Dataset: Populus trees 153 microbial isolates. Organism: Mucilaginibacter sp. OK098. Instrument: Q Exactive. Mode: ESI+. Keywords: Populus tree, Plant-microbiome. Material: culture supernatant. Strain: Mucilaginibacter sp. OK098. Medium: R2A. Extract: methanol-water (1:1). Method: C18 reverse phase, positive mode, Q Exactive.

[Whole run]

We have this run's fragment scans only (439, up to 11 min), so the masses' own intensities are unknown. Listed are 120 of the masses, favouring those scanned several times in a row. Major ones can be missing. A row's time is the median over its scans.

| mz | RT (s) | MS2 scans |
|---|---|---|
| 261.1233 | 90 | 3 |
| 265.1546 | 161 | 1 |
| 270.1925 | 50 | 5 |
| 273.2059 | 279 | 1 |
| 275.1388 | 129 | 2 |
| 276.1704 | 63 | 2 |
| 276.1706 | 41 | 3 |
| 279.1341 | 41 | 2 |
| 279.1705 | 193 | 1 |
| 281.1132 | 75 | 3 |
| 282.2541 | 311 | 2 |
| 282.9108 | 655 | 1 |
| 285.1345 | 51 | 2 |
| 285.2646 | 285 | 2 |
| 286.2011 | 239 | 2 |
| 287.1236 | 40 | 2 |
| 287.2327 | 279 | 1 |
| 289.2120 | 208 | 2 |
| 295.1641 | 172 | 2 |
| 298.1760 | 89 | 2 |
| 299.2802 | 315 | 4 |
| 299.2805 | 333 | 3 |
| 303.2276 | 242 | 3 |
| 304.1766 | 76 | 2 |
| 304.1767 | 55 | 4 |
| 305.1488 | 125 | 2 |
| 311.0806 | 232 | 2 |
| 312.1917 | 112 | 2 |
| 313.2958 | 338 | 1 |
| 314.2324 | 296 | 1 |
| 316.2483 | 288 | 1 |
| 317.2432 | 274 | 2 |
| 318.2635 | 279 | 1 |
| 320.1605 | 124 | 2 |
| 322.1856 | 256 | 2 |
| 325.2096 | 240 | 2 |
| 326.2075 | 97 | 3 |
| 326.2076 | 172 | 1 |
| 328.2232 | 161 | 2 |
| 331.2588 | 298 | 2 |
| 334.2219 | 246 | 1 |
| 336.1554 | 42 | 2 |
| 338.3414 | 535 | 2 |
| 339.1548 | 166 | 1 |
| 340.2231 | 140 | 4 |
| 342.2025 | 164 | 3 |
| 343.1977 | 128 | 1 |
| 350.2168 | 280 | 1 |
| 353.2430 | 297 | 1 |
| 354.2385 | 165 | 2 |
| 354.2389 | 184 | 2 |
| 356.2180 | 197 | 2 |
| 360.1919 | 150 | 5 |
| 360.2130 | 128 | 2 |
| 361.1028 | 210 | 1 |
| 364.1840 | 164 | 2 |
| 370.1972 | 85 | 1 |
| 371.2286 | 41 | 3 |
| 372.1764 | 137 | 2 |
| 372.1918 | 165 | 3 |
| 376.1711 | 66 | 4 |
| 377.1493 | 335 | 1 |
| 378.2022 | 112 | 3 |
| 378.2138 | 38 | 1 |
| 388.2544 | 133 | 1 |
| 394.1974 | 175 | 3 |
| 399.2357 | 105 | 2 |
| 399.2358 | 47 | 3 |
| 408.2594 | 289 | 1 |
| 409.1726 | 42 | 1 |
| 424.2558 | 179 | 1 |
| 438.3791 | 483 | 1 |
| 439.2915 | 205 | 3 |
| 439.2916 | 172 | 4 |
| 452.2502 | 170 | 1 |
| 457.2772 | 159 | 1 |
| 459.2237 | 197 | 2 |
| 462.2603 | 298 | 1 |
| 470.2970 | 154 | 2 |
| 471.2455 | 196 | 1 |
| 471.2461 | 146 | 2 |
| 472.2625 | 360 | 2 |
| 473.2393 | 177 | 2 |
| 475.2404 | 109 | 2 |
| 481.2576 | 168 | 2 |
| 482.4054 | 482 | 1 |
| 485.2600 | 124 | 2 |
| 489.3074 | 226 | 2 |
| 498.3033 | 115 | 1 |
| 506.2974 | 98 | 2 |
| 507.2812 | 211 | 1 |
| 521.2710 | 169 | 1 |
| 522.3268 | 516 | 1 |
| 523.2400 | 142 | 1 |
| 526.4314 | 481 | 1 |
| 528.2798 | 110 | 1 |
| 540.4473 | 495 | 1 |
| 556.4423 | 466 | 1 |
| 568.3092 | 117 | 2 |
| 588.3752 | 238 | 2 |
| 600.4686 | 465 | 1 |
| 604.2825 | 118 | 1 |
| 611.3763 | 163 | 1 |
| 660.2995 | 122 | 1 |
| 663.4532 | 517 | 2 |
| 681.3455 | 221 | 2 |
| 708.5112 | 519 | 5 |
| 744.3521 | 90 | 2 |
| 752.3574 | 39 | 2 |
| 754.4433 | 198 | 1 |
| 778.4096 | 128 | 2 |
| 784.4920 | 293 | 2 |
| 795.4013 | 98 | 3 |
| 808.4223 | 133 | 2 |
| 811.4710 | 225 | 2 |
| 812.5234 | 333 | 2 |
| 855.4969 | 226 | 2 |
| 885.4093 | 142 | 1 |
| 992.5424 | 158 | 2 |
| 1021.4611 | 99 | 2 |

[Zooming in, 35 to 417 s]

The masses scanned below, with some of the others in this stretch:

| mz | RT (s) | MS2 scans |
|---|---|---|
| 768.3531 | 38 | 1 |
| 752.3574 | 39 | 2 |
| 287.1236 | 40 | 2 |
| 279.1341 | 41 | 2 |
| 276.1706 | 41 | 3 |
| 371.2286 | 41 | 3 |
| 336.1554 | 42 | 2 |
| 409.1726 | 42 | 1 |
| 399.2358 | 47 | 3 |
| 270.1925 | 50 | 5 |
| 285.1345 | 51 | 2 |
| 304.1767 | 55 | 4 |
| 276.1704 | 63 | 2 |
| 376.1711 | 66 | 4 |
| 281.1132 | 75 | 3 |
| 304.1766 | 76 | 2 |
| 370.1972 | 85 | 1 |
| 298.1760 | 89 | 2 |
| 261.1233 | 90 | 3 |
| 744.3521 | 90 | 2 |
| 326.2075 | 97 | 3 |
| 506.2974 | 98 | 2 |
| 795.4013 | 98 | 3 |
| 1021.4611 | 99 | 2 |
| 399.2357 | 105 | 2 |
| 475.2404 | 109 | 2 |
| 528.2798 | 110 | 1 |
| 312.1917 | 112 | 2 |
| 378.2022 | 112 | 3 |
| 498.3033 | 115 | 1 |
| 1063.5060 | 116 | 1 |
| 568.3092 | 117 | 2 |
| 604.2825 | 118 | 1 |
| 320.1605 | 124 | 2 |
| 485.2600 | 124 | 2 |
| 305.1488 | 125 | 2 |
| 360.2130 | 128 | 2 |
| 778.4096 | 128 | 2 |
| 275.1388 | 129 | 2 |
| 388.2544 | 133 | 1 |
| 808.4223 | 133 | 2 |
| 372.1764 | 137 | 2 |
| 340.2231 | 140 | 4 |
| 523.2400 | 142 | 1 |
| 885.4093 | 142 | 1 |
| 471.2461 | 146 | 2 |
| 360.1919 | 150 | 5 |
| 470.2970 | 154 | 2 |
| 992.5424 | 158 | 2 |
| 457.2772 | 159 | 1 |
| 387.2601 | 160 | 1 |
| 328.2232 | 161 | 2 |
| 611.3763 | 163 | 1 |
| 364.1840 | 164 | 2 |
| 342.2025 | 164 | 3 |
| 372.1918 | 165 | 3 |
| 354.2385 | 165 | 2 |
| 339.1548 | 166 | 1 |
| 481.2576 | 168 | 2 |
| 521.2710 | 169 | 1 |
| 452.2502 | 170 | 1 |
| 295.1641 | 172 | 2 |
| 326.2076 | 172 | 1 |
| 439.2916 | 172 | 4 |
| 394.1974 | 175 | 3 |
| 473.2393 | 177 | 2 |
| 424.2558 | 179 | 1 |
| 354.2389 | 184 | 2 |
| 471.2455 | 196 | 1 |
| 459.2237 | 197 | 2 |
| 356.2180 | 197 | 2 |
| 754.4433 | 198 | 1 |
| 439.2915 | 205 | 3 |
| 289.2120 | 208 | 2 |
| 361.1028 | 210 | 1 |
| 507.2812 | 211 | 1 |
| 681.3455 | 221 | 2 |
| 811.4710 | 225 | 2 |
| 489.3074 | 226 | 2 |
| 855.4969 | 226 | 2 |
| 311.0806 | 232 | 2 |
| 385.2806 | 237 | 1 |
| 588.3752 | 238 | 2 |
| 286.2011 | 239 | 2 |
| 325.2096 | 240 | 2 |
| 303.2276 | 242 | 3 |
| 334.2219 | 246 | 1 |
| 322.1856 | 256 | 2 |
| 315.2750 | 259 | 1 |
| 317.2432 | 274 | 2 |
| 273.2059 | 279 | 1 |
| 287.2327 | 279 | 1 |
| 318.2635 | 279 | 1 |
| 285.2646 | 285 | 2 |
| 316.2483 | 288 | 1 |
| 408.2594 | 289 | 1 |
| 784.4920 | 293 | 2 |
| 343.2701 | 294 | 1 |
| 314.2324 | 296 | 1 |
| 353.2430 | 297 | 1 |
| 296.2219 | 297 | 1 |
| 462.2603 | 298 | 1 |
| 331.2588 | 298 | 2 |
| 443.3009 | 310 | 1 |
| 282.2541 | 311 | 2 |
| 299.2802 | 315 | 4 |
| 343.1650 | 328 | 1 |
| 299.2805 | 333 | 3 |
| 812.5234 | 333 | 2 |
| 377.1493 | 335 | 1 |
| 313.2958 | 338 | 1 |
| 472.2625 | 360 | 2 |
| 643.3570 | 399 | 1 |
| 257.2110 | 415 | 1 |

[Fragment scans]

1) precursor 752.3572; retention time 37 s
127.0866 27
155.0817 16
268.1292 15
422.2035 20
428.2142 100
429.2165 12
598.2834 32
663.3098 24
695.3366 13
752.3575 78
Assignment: Formula C41H46FN7O6 ([M+H]+), rings plus double bonds: 22. No structure assigned.
Peak assignments:
127.0866: C6H11N2O+
155.0817: C7H11N2O2+
268.1292: C12H18N3O4+
695.3366: C39H44FN6O5+ (loss of C2H3NO)
752.3575: precursor

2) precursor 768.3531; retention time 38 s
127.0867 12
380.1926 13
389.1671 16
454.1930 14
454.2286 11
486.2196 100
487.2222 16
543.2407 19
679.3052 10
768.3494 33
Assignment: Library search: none. No formula scored well. Low-mass fragments fit 127.0867 C6H11N2O+.

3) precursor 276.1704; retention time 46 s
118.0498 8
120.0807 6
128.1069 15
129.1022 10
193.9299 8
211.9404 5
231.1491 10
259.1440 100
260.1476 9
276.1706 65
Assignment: Tentative composition C15H22N3O2+. (p = 0.61).
Possible structures for C15H21N3O2 [M+H]+ (probability):
3-(4-aminobutyl)-6-benzylpiperazine-2,5-dione, NCCCCC1NC(=O)C(Cc2ccccc2)NC1=O (0.28)
something else (0.72)
Peak assignments:
120.0807: C8H10N+ (loss of C7H12N2O2)
128.1069: C7H14NO+ (loss of C8H8N2O)
129.1022: C6H13N2O+ (loss of C9H9NO)
231.1491: C14H19N2O+ (loss of CH3NO)
259.1440: C15H19N2O2+ (loss of NH3)
276.1706: precursor

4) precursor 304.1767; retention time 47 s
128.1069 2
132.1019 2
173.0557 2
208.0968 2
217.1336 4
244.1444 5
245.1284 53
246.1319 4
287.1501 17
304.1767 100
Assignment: [M+H]+ of C15H21N5O2; probably N=C(N)NCCCC1NC(=O)C(Cc2ccccc2)NC1=O or a near isomer. (p = 0.73).
Peak assignments:
217.1336: C13H17N2O+ (loss of C2H5N3O)
244.1444: C14H18N3O+ (loss of CH4N2O)
245.1284: C14H17N2O2+ (loss of CH5N3)
287.1501: C15H19N4O2+ (loss of NH3)
304.1767: precursor

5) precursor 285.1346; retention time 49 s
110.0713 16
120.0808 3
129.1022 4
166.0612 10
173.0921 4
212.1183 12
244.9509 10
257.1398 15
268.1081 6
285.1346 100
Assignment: Tentatively CYCLO(-HIS-PHE), O=C1NC(Cc2cnc[nH]2)C(=O)NC1Cc1ccccc1 or a related isomer (C15H16N4O2, [M+H]+). (p = 0.63).
Peak assignments:
110.0713: C5H8N3+ (loss of C10H9NO2)
120.0808: C8H10N+ (loss of C7H7N3O2)
166.0612: C7H8N3O2+ (loss of C8H9N)
212.1183: C13H14N3+ (loss of C2H3NO2)
257.1398: C14H17N4O+ (loss of CO)
268.1081: C15H14N3O2+ (loss of NH3)
285.1346: precursor

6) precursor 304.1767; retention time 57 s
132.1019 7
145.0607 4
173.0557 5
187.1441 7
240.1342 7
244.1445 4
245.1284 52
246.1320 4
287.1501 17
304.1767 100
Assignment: Tentatively N=C(N)NCCCC1NC(=O)C(Cc2ccccc2)NC1=O or a related isomer (C15H21N5O2, [M+H]+). (p = 0.63). Class: Carboxylic acids and derivatives.
Peak assignments:
132.1019: C6H14NO2+ (loss of C9H8N4)
187.1441: C9H19N2O2+ (loss of C6H3N3)
244.1445: C14H18N3O+ (loss of CH4N2O)
245.1284: C14H17N2O2+ (loss of CH5N3)
287.1501: C15H19N4O2+ (loss of NH3)
304.1767: precursor

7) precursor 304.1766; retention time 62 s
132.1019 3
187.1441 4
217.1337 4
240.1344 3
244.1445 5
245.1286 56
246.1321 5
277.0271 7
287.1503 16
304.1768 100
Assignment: Tentatively N=C(N)NCCCC1NC(=O)C(Cc2ccccc2)NC1=O or a related isomer (C15H21N5O2, [M+H]+). (p = 0.63). Class: Carboxylic acids and derivatives.
Peak assignments:
132.1019: C6H14NO2+ (loss of C9H8N4)
187.1441: C9H19N2O2+ (loss of C6H3N3)
217.1337: C13H17N2O+ (loss of C2H5N3O)
244.1445: C14H18N3O+ (loss of CH4N2O)
245.1286: C14H17N2O2+ (loss of CH5N3)
287.1503: C15H19N4O2+ (loss of NH3)
304.1768: precursor

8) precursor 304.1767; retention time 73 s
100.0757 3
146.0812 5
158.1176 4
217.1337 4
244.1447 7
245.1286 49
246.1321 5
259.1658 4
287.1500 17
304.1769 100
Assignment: Tentatively N=C(N)NCCCC1NC(=O)C(Cc2ccccc2)NC1=O or a related isomer (C15H21N5O2, [M+H]+). (p = 0.64).
Peak assignments:
100.0757: C5H10NO+
158.1176: C8H16NO2+ (loss of C7H6N4)
217.1337: C13H17N2O+ (loss of C2H5N3O)
244.1447: C14H18N3O+ (loss of CH4N2O)
245.1286: C14H17N2O2+ (loss of CH5N3)
287.1500: C15H19N4O2+ (loss of NH3)
304.1769: precursor

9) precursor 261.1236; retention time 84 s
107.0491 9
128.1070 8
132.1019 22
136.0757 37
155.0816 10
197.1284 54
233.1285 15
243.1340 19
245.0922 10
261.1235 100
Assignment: Composition C14H17N2O3+; not identified further.

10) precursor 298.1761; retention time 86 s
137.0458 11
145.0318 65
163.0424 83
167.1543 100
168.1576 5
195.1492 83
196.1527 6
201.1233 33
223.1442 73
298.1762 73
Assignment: Tentative composition C14H24N3O4+. (p = 0.52).
Peak assignments:
167.1543: C10H19N2+ (loss of C4H5NO4)
195.1492: C11H19N2O+ (loss of C3H5NO3)
201.1233: C9H17N2O3+ (loss of C5H7NO)
223.1442: C12H19N2O2+ (loss of C2H5NO2)
298.1762: precursor

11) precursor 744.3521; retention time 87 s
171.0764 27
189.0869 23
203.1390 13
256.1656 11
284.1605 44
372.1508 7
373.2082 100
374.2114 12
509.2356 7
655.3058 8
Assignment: Tentative composition C30H50N9O13+. (p = 0.58).
Peak assignments:
171.0764: C7H11N2O3+
189.0869: C7H13N2O4+
203.1390: C9H19N2O3+
256.1656: C12H22N3O3+
284.1605: C13H22N3O4+
655.3058: C27H43N8O11+ (loss of C3H7NO2)

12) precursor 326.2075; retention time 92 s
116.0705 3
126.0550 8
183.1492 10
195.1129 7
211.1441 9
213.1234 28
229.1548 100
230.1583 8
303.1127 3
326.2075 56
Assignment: Likely formula C16H27N3O4 ([M+H]+, ion C16H28N3O4+). (p = 0.96).
Possible structures for C16H27N3O4 [M+H]+ (probability):
Pro-Ile-Pro, CCC(C)C(NC(=O)C1CCCN1)C(=O)N1CCCC1C(=O)O (0.20)
Pro-Pro-Ile, CCC(C)C(NC(=O)C1CCCN1C(=O)C1CCCN1)C(=O)O (0.11)
Pro-Leu-Pro, CC(C)CC(NC(=O)C1CCCN1)C(=O)N1CCCC1C(=O)O (0.08)
Pro-Pro-Leu, CC(C)CC(NC(=O)C1CCCN1C(=O)C1CCCN1)C(=O)O (0.05)
something else (0.56)
Peak assignments:
126.0550: C6H8NO2+
183.1492: C10H19N2O+ (loss of C6H9NO3)
195.1129: C10H15N2O2+ (loss of C6H13NO2)
211.1441: C11H19N2O2+ (loss of C5H9NO2)
213.1234: C10H17N2O3+ (loss of C6H11NO)
229.1548: C11H21N2O3+ (loss of C5H7NO)
326.2075: precursor

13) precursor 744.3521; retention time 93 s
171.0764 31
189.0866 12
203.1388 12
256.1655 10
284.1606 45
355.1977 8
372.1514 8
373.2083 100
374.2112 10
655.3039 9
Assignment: Tentative composition C30H50N9O13+. (p = 0.58).
Peak assignments:
171.0764: C7H11N2O3+
189.0866: C7H13N2O4+
203.1388: C9H19N2O3+
256.1655: C12H22N3O3+
284.1606: C13H22N3O4+
655.3039: C27H43N8O11+ (loss of C3H7NO2)

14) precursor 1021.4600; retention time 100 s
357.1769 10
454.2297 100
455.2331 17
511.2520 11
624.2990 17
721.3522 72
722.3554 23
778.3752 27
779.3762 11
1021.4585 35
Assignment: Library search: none. No formula scored well.

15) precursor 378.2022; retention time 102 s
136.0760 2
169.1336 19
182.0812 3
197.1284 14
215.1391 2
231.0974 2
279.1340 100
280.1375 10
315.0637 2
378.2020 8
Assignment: Tentatively Val-Pro-Tyr, CC(C)C(N)C(=O)N1CCCC1C(=O)NC(Cc1ccc(O)cc1)C(=O)O or a related isomer (C19H27N3O5, [M+H]+). (p = 0.64).
Peak assignments:
169.1336: C9H17N2O+
197.1284: C10H17N2O2+ (loss of C9H11NO3)
279.1340: C14H19N2O4+ (loss of C5H9NO)
378.2020: precursor

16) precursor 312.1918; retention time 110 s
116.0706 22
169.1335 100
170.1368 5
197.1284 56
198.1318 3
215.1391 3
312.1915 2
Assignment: Tentatively Pro-Val-Pro, CC(C)C(NC(=O)C1CCCN1)C(=O)N1CCCC1C(=O)O or a related isomer (C15H25N3O4, [M+H]+). (p = 0.52).
Possible structures for C15H25N3O4 [M+H]+ (probability):
Pro-Val-Pro, CC(C)C(NC(=O)C1CCCN1)C(=O)N1CCCC1C(=O)O (0.30)
Val-pro-pro, CC(C)C(N)C(=O)N1CCCC1C(=O)N1CCCC1C(=O)O (0.11)
something else (0.59)
Peak assignments:
116.0706: C5H10NO2+ (loss of C10H16N2O2)
169.1335: C9H17N2O+ (loss of C6H9NO3)
197.1284: C10H17N2O2+ (loss of C5H9NO2)
312.1915: precursor

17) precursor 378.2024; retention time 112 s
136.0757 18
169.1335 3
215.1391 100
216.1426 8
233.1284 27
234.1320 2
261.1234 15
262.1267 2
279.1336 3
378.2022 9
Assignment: [M+H]+ of C19H27N3O5; probably Tyr-Pro-Val, CC(C)C(NC(=O)C1CCCN1C(=O)C(N)Cc1ccc(O)cc1)C(=O)O or a near isomer. (p = 0.74). Class: Carboxylic acids and derivatives.
Peak assignments:
136.0757: C8H10NO+
215.1391: C10H19N2O3+ (loss of C9H9NO2)
233.1284: C13H17N2O2+ (loss of C6H11NO3)
261.1234: C14H17N2O3+ (loss of C5H11NO2)
378.2022: precursor

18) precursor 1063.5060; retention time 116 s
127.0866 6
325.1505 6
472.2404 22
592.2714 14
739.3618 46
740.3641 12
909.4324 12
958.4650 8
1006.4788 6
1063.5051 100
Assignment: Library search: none. No formula scored well. Low-mass fragments fit 127.0866 C6H11N2O+.

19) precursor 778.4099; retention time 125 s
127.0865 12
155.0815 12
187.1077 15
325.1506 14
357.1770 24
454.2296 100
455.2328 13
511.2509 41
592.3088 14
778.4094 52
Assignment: Tentative composition C35H56N9O11+. (p = 0.71).
Possible structures for C35H55N9O11 [M+H]+ (probability):
CC(C)CC(NC(=O)C1CCCN1C(=O)CN)C(=O)NCC(=O)N1CCCC1C(=O)N1CC(O)CC1C(=O)NCC(=O)N1CCCC1C(=O)NC(C)C(=O)O (in silico) (0.11)
something else (0.89)
Peak assignments:
127.0865: C6H11N2O+
155.0815: C7H11N2O2+
187.1077: C8H15N2O3+
511.2509: C22H35N6O8+
592.3088: C27H42N7O8+ (loss of C8H14N2O3)
778.4094: precursor

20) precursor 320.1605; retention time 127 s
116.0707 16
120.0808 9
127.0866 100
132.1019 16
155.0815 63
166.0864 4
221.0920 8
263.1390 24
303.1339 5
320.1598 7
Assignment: [M+H]+ of C16H21N3O4; probably Gly-Pro-Phe, NCC(=O)N1CCCC1C(=O)NC(Cc1ccccc1)C(=O)O or a near isomer. (p = 0.73).
Peak assignments:
116.0707: C5H10NO2+
120.0808: C8H10N+
127.0866: C6H11N2O+ (loss of C10H11NO3)
132.1019: C6H14NO2+ (loss of C10H8N2O2)
155.0815: C7H11N2O2+ (loss of C9H11NO2)
166.0864: C9H12NO2+ (loss of C7H10N2O2)
221.0920: C11H13N2O3+ (loss of C5H9NO)
263.1390: C14H19N2O3+ (loss of C2H3NO)
303.1339: C16H19N2O4+ (loss of NH3)
320.1598: precursor

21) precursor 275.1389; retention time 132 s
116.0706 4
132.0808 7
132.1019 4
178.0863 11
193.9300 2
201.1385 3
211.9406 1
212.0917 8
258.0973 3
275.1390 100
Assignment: Likely formula C15H18N2O3 ([M+H]+, ion C15H19N2O3+). A better scan would help confirm this. (p = 0.77).
Peak assignments:
116.0706: C5H10NO2+ (loss of C10H9NO)
132.0808: C9H10N+ (loss of C6H9NO3)
132.1019: C6H14NO2+ (loss of C9H5NO)
178.0863: C10H12NO2+ (loss of C5H7NO)
201.1385: C13H17N2+ (loss of C2H2O3)
275.1390: precursor

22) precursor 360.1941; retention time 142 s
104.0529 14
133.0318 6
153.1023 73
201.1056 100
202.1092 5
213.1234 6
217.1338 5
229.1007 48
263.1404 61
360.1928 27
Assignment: Likely formula C16H29N3O4S ([M+H]+, ion C16H30N3O4S+). (p = 0.85).
Peak assignments:
104.0529: C4H10NS+
133.0318: C5H9O2S+
153.1023: C8H13N2O+
201.1056: C9H17N2OS+ (loss of C7H13NO3)
213.1234: C10H17N2O3+ (loss of C6H13NOS)
217.1338: C13H17N2O+
229.1007: C10H17N2O2S+ (loss of C6H13NO2)
360.1928: precursor

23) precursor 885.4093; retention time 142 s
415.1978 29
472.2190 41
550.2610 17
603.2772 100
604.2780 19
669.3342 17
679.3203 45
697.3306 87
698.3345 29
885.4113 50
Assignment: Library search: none. No formula scored well.

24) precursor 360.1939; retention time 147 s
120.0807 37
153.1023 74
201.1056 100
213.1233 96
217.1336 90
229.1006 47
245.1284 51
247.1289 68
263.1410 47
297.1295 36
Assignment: Probably not a sample metabolite as such: calcium adduct ion, CaC15H32N2O5+. (p = 0.52)

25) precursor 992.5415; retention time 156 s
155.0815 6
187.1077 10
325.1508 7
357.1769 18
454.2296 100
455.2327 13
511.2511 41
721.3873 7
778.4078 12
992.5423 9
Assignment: Tentative composition C44H78N7O18+. Another ion of the same compound would help confirm this. (p = 0.59).
Peak assignments:
155.0815: C7H11N2O2+
187.1077: C8H15N2O3+
992.5423: precursor

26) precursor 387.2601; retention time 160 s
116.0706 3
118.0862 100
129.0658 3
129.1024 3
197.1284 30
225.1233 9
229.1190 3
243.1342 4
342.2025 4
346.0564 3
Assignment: Tentative composition C18H35N4O5+. (p = 0.84).
Peak assignments:
118.0862: C5H12NO2+
197.1284: C10H17N2O2+ (loss of C8H18N2O3)
225.1233: C11H17N2O3+ (loss of C7H18N2O2)
243.1342: C11H19N2O4+ (loss of C7H16N2O)

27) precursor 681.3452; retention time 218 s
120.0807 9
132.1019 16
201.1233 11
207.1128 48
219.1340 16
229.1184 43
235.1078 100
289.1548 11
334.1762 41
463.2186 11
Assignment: Likely formula C31H48N6O11 ([M+H]+, ion C31H49N6O11+). (p = 1.00). Class: Polypeptides.
Peak assignments:
120.0807: C8H10N+
132.1019: C6H14NO2+
201.1233: C9H17N2O3+
207.1128: C11H15N2O2+
219.1340: C9H19N2O4+
229.1184: C10H17N2O4+
235.1078: C12H15N2O3+
289.1548: C16H21N2O3+
334.1762: C17H24N3O4+

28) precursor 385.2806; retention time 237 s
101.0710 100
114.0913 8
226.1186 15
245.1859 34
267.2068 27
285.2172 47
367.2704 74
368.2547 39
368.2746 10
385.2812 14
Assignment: Composition C19H37N4O4+; not identified further. (p = 1.00).
Peak assignments:
101.0710: C4H9N2O+
114.0913: C6H12NO+
226.1186: C10H16N3O3+ (loss of C9H21NO)
245.1859: C12H25N2O3+ (loss of C7H12N2O)
267.2068: C15H27N2O2+ (loss of C4H10N2O2)
285.2172: C15H29N2O3+ (loss of C4H8N2O)
367.2704: C19H35N4O3+ (loss of H2O)
368.2547: C19H34N3O4+ (loss of NH3)
385.2812: precursor

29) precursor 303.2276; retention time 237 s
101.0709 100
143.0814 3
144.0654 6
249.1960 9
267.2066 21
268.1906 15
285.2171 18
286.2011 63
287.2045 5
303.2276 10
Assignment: Likely formula C15H30N2O4 ([M+H]+, ion C15H31N2O4+). (p = 1.00). Class: Carboxylic acids and derivatives.
Possible structures for C15H30N2O4 [M+H]+ (probability):
CCCCCCCCC(O)CC(=O)NC(CCN)C(=O)O (in silico) (0.17)
something else (0.83)
Peak assignments:
101.0709: C4H9N2O+
144.0654: C6H10NO3+ (loss of C9H21NO)
249.1960: C15H25N2O+ (loss of 3 H2O)
267.2066: C15H27N2O2+ (loss of 2 H2O)
268.1906: C15H26NO3+ (loss of H2O + NH3)
285.2171: C15H29N2O3+ (loss of H2O)
286.2011: C15H28NO4+ (loss of NH3)
303.2276: precursor

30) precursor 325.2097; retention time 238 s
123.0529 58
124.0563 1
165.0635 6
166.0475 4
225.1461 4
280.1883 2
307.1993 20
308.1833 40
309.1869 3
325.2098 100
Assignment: Comes out with scan 29, and together they fit one molecule, C15H30N2O4, as [M+H]+ there and [M+Na]+ here. So this ion is probably C15H30N2NaO4+.
Possible structures for C15H30N2O4 [M+Na]+ (probability):
CCCCCCCCC(O)CC(=O)NC(CCN)C(=O)O (in silico) (0.22)
something else (0.78)
Peak assignments:
123.0529: C4H8N2NaO+
165.0635: C6H10N2NaO2+ (loss of C9H20O2)
166.0475: C6H9NNaO3+ (loss of C9H21NO)
225.1461: C11H22NaO3+ (loss of C4H8N2O)
307.1993: C15H28N2NaO3+ (loss of H2O)
308.1833: C15H27NNaO4+ (loss of NH3)
325.2098: precursor

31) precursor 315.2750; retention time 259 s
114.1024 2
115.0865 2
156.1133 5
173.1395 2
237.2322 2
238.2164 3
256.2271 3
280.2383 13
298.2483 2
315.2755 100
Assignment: Tentative composition C16H35N4O2+. (p = 0.60).
Possible structures for C16H34N4O2 [M+H]+ (probability):
CCCCCCCCC(O)CC(=O)NCCCCNC(=N)N (in silico) (0.11)
something else (0.89)
Peak assignments:
114.1024: C5H12N3+
115.0865: C5H11N2O+
156.1133: C7H14N3O+ (loss of C9H21NO)
173.1395: C7H17N4O+ (loss of C9H18O)
237.2322: C15H29N2+ (loss of CH6N2O2)
238.2164: C15H28NO+ (loss of CH7N3O)
256.2271: C15H30NO2+ (loss of CH5N3)
280.2383: C16H30N3O+ (loss of H2O + NH3)
298.2483: C16H32N3O2+ (loss of NH3)
315.2755: precursor

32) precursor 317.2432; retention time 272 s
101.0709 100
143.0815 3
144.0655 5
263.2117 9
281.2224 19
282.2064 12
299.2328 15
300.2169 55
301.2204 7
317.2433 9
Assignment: Likely formula C16H32N2O4 ([M+H]+, ion C16H33N2O4+). (p = 1.00). Class: Carboxylic acids and derivatives.
Possible structures for C16H32N2O4 [M+H]+ (probability):
CCCCCCCCCC(O)CC(=O)NC(CCN)C(=O)O (in silico) (0.17)
something else (0.83)
Peak assignments:
101.0709: C4H9N2O+
144.0655: C6H10NO3+ (loss of C10H23NO)
263.2117: C16H27N2O+ (loss of 3 H2O)
281.2224: C16H29N2O2+ (loss of 2 H2O)
282.2064: C16H28NO3+ (loss of H2O + NH3)
299.2328: C16H31N2O3+ (loss of H2O)
300.2169: C16H30NO4+ (loss of NH3)
317.2433: precursor

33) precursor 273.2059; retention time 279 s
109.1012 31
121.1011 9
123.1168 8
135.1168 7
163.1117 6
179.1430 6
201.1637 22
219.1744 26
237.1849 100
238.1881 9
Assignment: Likely formula C15H28O4 ([M+H]+, ion C15H29O4+). (p = 0.94).
Peak assignments:
109.1012: C8H13+ (loss of C7H16O4)
121.1011: C9H13+
123.1168: C9H15+ (loss of C6H14O4)
135.1168: C10H15+
179.1430: C12H19O+
201.1637: C15H21+
219.1744: C15H23O+ (loss of 3 H2O)
237.1849: C15H25O2+ (loss of 2 H2O)

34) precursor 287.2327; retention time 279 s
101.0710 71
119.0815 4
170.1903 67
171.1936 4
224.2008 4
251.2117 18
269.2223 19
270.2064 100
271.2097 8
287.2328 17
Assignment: Likely formula C15H30N2O3 ([M+H]+, ion C15H31N2O3+). (p = 0.91). Class: Carboxylic acids and derivatives.
Possible structures for C15H30N2O3 [M+H]+ (probability):
CCCCCCCCCCC(=O)NC(CCN)C(=O)O (in silico) (0.14)
something else (0.86)
Peak assignments:
101.0710: C4H9N2O+ (loss of C11H22O2)
170.1903: C11H24N+ (loss of C4H7NO3)
251.2117: C15H27N2O+ (loss of 2 H2O)
269.2223: C15H29N2O2+ (loss of H2O)
270.2064: C15H28NO3+ (loss of NH3)
287.2328: precursor

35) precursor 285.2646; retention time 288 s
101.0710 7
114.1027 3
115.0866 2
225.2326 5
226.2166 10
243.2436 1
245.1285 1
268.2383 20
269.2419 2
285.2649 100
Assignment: Likely formula C15H32N4O ([M+H]+, ion C15H33N4O+). (p = 0.95). Class: Fatty Acyls.
Peak assignments:
101.0710: C4H9N2O+ (loss of C11H24N2)
114.1027: C5H12N3+ (loss of C10H21NO)
115.0866: C5H11N2O+ (loss of C10H22N2)
225.2326: C14H29N2+ (loss of CH4N2O)
226.2166: C14H28NO+ (loss of CH5N3)
243.2436: C14H31N2O+ (loss of CH2N2)
268.2383: C15H30N3O+ (loss of NH3)
285.2649: precursor

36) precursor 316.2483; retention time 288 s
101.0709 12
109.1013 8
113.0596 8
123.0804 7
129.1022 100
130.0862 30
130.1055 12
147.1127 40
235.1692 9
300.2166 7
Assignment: Composition C17H34NO4+; not identified further. Much of the strong signal is not assigned to this ion.

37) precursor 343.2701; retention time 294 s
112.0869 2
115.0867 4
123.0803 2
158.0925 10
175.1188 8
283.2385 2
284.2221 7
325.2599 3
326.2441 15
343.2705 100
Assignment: Likely formula C17H34N4O3 ([M+H]+, ion C17H35N4O3+). (p = 0.99).
Peak assignments:
112.0869: C5H10N3+
115.0867: C5H11N2O+
123.0803: C8H11O+
158.0925: C6H12N3O2+ (loss of C11H23NO)
175.1188: C6H15N4O2+ (loss of C11H20O)
283.2385: C16H31N2O2+ (loss of CH4N2O)
284.2221: C16H30NO3+ (loss of CH5N3)
325.2599: C17H33N4O2+ (loss of H2O)
326.2441: C17H32N3O3+ (loss of NH3)
343.2705: precursor

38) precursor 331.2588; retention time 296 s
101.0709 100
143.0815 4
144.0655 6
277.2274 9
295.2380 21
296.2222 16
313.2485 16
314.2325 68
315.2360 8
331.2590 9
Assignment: Likely formula C17H34N2O4 ([M+H]+, ion C17H35N2O4+). (p = 1.00). Class: Carboxylic acids and derivatives.
Possible structures for C17H34N2O4 [M+H]+ (probability):
CCCCCCCCCCC(O)CC(=O)NC(CCN)C(=O)O (in silico) (0.17)
something else (0.83)
Peak assignments:
101.0709: C4H9N2O+
144.0655: C6H10NO3+ (loss of C11H25NO)
277.2274: C17H29N2O+ (loss of 3 H2O)
295.2380: C17H31N2O2+ (loss of 2 H2O)
296.2222: C17H30NO3+ (loss of H2O + NH3)
313.2485: C17H33N2O3+ (loss of H2O)
314.2325: C17H32NO4+ (loss of NH3)
331.2590: precursor

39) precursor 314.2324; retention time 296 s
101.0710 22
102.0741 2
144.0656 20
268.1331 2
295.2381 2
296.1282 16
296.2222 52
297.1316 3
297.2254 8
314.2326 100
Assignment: Appears at about the same time as scan 38, and together they fit one molecule, C17H34N2O4, as [M+H]+ there and [M+H-NH3]+ here. So this ion is probably C17H32NO4+.
Peak assignments:
144.0656: C6H10NO3+ (loss of C11H22O)
296.2222: C17H30NO3+ (loss of H2O)
314.2326: precursor

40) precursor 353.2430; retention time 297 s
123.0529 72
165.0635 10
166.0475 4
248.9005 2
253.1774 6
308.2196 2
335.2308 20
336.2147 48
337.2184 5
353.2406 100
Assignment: Likely formula C17H34N2O4 ([M+Na]+, ion C17H34N2NaO4+). Another ion of the same compound would help confirm this. (p = 0.71).
Peak assignments:
123.0529: C4H8N2NaO+
165.0635: C6H10N2NaO2+ (loss of C11H24O2)
166.0475: C6H9NNaO3+ (loss of C11H25NO)
253.1774: C13H26NaO3+ (loss of C4H8N2O)
335.2308: C17H32N2NaO3+ (loss of H2O)
336.2147: C17H31NNaO4+ (loss of NH3)
353.2406: precursor

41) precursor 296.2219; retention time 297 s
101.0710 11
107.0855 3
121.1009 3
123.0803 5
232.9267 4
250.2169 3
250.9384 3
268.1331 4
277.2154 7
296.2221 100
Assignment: Tentative composition C17H30NO3+. (p = 0.60).
Peak assignments:
107.0855: C8H11+ (loss of C9H19NO3)
121.1009: C9H13+ (loss of C8H17NO3)
123.0803: C8H11O+ (loss of C9H19NO2)
250.2169: C16H28NO+ (loss of CH2O2)
296.2221: precursor

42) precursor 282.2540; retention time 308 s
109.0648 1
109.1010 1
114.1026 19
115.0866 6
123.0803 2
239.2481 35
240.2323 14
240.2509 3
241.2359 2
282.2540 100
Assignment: Composition C16H32N3O+; not identified further. Another ion of the same compound would help confirm this. (p = 0.97).
Peak assignments:
114.1026: C5H12N3+ (loss of C11H20O)
115.0866: C5H11N2O+ (loss of C11H21N)
123.0803: C8H11O+ (loss of C8H21N3)
239.2481: C15H31N2+ (loss of HNCO)
240.2323: C15H30NO+ (loss of CH2N2)
282.2540: precursor

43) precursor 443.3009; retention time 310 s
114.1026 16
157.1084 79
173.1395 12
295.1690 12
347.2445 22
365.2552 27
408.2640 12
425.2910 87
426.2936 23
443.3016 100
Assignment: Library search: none. Tentative formulas, best first: C25H39N4O3+, score 0.84. If right, neutral C25H38N4O3, [M+H]+. Assuming C25H39N4O3+: assigned ions: 425.2910 C25H37N4O2+, 408.2640 C25H34N3O2+, 365.2552 C19H33N4O3+, 347.2445 C19H31N4O2+, 295.1690 C20H23O2+, 173.1395 C7H17N4O+, 157.1084 C6H13N4O+, 114.1026 C5H12N3+. Neutral losses: H2O to 425.2910, H2O + NH3 to 408.2640, C6H6 to 365.2552.

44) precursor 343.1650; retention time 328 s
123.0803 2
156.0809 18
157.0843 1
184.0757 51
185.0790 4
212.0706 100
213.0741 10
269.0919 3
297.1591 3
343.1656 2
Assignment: Formula C19H22N2O4 ([M+H]+), rings plus double bonds: 10. No structure assigned.
Peak assignments:
156.0809: C11H10N+ (loss of C8H13NO4)
184.0757: C12H10NO+ (loss of C7H13NO3)
212.0706: C13H10NO2+ (loss of C6H13NO2)
343.1656: precursor

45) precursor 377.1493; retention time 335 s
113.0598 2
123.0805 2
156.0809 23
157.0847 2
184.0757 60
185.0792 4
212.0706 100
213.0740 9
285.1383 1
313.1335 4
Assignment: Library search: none. Tentative formulas, best first: C14H25N4O6S+, score 0.29. Low-mass fragments fit 156.0809 C11H10N+.

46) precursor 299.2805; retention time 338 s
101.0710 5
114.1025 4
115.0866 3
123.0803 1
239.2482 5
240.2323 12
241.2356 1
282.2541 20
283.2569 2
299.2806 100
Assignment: Likely formula C16H34N4O ([M+H]+, ion C16H35N4O+). (p = 0.97). Class: Fatty Acyls.
Possible structures for C16H34N4O [M+H]+ (probability):
N-[4-(diaminomethylideneamino)butyl]undecanamide, CCCCCCCCCCC(=O)NCCCCNC(=N)N (in silico) (0.07)
something else (0.93)
Peak assignments:
101.0710: C4H9N2O+ (loss of C12H26N2)
114.1025: C5H12N3+ (loss of C11H23NO)
115.0866: C5H11N2O+ (loss of C11H24N2)
123.0803: C8H11O+
239.2482: C15H31N2+ (loss of CH4N2O)
240.2323: C15H30NO+ (loss of CH5N3)
282.2541: C16H32N3O+ (loss of NH3)
299.2806: precursor

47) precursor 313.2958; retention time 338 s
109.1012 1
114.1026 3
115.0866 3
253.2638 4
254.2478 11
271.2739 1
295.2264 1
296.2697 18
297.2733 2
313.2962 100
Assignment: Likely formula C17H36N4O ([M+H]+, ion C17H37N4O+). (p = 0.96).
Possible structures for C17H36N4O [M+H]+ (probability):
1-(4-aminobutyl)guanidine dodecanoic acid, CCCCCCCCCCCC(=O)NCCCCN=C(N)N (0.18)
something else (0.82)
Peak assignments:
109.1012: C8H13+
114.1026: C5H12N3+ (loss of C12H25NO)
115.0866: C5H11N2O+ (loss of C12H26N2)
253.2638: C16H33N2+ (loss of CH4N2O)
254.2478: C16H32NO+ (loss of CH5N3)
271.2739: C16H35N2O+ (loss of CH2N2)
296.2697: C17H34N3O+ (loss of NH3)
313.2962: precursor

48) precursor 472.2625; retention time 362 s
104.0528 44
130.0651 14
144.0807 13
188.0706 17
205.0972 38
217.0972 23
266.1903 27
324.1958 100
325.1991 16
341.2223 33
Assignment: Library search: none. Tentative formulas, best first: C26H38N3O3S+, score 0.81. If right, neutral C26H37N3O3S, [M+H]+. Assuming C26H38N3O3S+: fragment formulas: 341.2223 C21H29N2O2+, 324.1958 C21H26NO2+, 217.0972 C12H13N2O2+, 205.0972 C11H13N2O2+, 188.0706 C11H10NO2+, 144.0807 C10H10N+, 130.0651 C9H8N+, 104.0528 C4H10NS+.

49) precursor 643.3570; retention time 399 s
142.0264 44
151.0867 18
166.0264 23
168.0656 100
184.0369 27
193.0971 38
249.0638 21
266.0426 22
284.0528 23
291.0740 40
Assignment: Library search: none. No formula scored well. Low-mass fragments fit 168.0656 C8H10NO3+, 151.0867 C8H11N2O+.

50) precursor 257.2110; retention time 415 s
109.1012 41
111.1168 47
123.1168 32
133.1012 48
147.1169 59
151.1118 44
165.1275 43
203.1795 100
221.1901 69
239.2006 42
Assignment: Likely formula C15H28O3 ([M+H]+, ion C15H29O3+). (p = 0.90).
Peak assignments:
109.1012: C8H13+ (loss of C7H16O3)
111.1168: C8H15+ (loss of C7H14O3)
123.1168: C9H15+ (loss of C6H14O3)
133.1012: C10H13+
203.1795: C15H23+ (loss of 3 H2O)
221.1901: C15H25O+ (loss of 2 H2O)
239.2006: C15H27O2+ (loss of H2O)

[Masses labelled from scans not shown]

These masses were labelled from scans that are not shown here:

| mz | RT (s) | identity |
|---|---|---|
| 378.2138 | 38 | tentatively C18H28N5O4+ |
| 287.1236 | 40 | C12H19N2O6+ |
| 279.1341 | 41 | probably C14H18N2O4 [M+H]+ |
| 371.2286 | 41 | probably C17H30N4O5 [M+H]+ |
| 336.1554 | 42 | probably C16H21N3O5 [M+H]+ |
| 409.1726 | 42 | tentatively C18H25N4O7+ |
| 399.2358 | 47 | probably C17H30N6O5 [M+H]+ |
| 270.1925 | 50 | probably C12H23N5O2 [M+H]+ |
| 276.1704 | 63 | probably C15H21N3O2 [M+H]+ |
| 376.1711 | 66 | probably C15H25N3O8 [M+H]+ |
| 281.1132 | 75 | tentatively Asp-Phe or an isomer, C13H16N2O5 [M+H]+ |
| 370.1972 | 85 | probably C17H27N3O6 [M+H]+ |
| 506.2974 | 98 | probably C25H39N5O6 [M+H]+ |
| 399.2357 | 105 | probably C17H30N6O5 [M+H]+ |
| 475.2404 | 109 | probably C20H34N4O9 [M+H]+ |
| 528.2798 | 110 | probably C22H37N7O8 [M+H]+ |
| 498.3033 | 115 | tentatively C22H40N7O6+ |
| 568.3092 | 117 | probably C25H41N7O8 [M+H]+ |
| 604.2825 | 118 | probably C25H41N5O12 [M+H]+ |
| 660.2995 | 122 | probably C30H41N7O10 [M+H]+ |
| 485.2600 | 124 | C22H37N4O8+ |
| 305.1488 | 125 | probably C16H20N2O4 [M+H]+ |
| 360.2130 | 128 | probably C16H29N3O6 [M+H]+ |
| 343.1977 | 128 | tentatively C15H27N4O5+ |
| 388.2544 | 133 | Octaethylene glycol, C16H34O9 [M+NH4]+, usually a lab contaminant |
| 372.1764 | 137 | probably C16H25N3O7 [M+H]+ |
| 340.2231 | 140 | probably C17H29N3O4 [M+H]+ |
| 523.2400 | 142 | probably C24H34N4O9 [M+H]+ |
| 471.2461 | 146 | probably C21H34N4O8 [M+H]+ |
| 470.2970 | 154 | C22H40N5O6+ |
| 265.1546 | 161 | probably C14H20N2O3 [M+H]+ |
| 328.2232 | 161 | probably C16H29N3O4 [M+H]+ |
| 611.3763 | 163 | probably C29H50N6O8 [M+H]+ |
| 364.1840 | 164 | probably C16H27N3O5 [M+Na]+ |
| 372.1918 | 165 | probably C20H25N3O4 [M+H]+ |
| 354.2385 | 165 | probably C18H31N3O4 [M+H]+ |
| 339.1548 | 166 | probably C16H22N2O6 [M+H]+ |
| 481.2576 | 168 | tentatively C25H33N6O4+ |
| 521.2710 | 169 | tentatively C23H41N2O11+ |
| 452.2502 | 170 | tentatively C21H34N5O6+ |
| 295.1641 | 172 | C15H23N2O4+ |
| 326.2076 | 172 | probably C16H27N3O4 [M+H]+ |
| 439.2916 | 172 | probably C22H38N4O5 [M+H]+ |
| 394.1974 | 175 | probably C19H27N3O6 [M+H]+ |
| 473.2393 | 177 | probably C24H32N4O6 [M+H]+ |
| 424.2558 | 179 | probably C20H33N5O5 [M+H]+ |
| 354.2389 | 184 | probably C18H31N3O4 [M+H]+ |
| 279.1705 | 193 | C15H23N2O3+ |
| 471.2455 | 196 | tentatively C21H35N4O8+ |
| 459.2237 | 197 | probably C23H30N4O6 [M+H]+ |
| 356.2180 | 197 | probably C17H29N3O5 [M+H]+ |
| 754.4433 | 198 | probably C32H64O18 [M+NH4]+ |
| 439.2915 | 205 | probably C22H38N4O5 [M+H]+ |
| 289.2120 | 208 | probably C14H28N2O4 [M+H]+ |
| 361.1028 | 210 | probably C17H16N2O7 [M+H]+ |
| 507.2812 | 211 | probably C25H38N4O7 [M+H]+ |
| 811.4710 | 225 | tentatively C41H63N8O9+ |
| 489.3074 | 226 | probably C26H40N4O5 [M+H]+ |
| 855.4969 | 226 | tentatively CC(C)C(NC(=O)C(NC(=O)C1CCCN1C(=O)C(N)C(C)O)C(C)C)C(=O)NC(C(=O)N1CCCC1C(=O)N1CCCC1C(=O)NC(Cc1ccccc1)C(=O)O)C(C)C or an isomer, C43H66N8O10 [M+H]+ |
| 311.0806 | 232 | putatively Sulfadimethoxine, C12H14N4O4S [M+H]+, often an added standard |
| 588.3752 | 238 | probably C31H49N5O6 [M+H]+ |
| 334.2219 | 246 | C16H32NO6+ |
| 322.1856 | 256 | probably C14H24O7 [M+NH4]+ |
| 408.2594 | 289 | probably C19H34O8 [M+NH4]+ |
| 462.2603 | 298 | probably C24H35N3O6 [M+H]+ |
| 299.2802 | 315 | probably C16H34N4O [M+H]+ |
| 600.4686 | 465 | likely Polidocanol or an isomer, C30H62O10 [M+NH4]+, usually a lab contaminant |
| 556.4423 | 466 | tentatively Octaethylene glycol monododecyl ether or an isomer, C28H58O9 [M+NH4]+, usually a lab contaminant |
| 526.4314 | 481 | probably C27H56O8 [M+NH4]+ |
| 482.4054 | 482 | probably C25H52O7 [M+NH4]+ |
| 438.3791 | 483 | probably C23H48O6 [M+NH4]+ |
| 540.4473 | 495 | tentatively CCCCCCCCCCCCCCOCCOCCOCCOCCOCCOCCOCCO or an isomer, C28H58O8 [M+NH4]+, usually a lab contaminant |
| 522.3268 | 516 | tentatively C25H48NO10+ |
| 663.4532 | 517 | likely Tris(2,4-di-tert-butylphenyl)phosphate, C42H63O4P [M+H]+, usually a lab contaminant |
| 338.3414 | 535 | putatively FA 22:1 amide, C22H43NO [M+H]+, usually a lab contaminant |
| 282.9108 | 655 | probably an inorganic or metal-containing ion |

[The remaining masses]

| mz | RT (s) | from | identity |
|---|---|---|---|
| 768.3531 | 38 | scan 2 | unlabelled |
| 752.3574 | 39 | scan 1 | probably C41H46FN7O6 [M+H]+ |
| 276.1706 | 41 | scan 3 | tentatively C15H22N3O2+ |
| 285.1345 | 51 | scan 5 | tentatively CYCLO(-HIS-PHE) or an isomer, C15H16N4O2 [M+H]+ |
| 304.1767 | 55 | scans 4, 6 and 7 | likely N=C(N)NCCCC1NC(=O)C(Cc2ccccc2)NC1=O or an isomer, C15H21N5O2 [M+H]+ |
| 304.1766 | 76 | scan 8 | tentatively N=C(N)NCCCC1NC(=O)C(Cc2ccccc2)NC1=O or an isomer, C15H21N5O2 [M+H]+ |
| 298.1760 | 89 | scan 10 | tentatively C14H24N3O4+ |
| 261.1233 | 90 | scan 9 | probably C14H17N2O3+ |
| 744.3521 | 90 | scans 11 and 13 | tentatively C30H50N9O13+ |
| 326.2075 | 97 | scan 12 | probably C16H27N3O4 [M+H]+ |
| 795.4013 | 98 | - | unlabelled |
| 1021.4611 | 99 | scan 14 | unlabelled |
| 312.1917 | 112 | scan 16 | tentatively Pro-Val-Pro or an isomer, C15H25N3O4 [M+H]+ |
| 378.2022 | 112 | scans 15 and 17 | likely Tyr-Pro-Val or an isomer, C19H27N3O5 [M+H]+ |
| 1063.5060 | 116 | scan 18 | unlabelled |
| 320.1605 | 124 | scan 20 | likely Gly-Pro-Phe or an isomer, C16H21N3O4 [M+H]+ |
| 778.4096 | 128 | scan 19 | tentatively C35H56N9O11+ |
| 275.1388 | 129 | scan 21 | probably C15H18N2O3 [M+H]+ |
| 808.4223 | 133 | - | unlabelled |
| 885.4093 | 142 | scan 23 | unlabelled |
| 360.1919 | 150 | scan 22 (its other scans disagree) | probably C16H29N3O4S [M+H]+ |
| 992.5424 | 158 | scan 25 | tentatively C44H78N7O18+ |
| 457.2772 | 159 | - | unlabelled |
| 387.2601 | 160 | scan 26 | tentatively C18H35N4O5+ |
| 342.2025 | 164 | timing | probably [M+H]+ of the molecule that gives 364.1840 (C16H27N3O5) |
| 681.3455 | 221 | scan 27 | probably C31H48N6O11 [M+H]+ |
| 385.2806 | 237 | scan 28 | C19H37N4O4+ |
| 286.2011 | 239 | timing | probably [M+H-NH3]+ of the molecule that gives 303.2276 (C15H30N2O4) |
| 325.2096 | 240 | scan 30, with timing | probably [M+Na]+ of the molecule that gives 303.2276 (C15H30N2O4) |
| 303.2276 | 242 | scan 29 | probably C15H30N2O4 [M+H]+ |
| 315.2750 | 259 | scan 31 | tentatively C16H35N4O2+ |
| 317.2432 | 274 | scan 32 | probably C16H32N2O4 [M+H]+ |
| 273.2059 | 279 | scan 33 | probably C15H28O4 [M+H]+ |
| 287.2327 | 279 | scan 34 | probably C15H30N2O3 [M+H]+ |
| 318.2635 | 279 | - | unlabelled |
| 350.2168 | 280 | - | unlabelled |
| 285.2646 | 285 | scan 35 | probably C15H32N4O [M+H]+ |
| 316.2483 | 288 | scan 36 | probably C17H34NO4+ (the spectrum may be mixed) |
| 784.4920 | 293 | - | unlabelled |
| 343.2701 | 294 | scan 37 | probably C17H34N4O3 [M+H]+ |
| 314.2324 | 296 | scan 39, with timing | probably [M+H-NH3]+ of the molecule that gives 331.2588 (C17H34N2O4) |
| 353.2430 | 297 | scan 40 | probably C17H34N2O4 [M+Na]+ |
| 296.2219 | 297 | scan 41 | tentatively C17H30NO3+ |
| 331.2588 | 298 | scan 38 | probably C17H34N2O4 [M+H]+ |
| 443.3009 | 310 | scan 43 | unlabelled |
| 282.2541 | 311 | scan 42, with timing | probably [M+H-NH3]+ of the molecule that gives 299.2802 (C16H34N4O) |
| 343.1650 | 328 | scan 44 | probably C19H22N2O4 [M+H]+ |
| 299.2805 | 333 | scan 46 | probably C16H34N4O [M+H]+ |
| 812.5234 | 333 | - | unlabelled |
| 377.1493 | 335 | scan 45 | unlabelled |
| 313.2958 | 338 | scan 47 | probably C17H36N4O [M+H]+ |
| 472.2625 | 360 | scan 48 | unlabelled |
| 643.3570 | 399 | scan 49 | unlabelled |
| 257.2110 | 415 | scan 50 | probably C15H28O3 [M+H]+ |
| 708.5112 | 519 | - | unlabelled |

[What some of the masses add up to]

- At 164 s, 2 masses probably come from one molecule, C16H27N3O5: 364.1840 [M+Na]+ and 342.2025 [M+H]+.
- At 242 s, 3 masses probably come from one molecule, C15H30N2O4: 303.2276 [M+H]+, 325.2096 [M+Na]+ and 286.2011 [M+H-NH3]+.
- At 298 s, 2 masses probably come from one molecule, C17H34N2O4: 331.2588 [M+H]+ and 314.2324 [M+H-NH3]+.
- At 315 s, 2 masses probably come from one molecule, C16H34N4O: 299.2802 [M+H]+ and 282.2541 [M+H-NH3]+.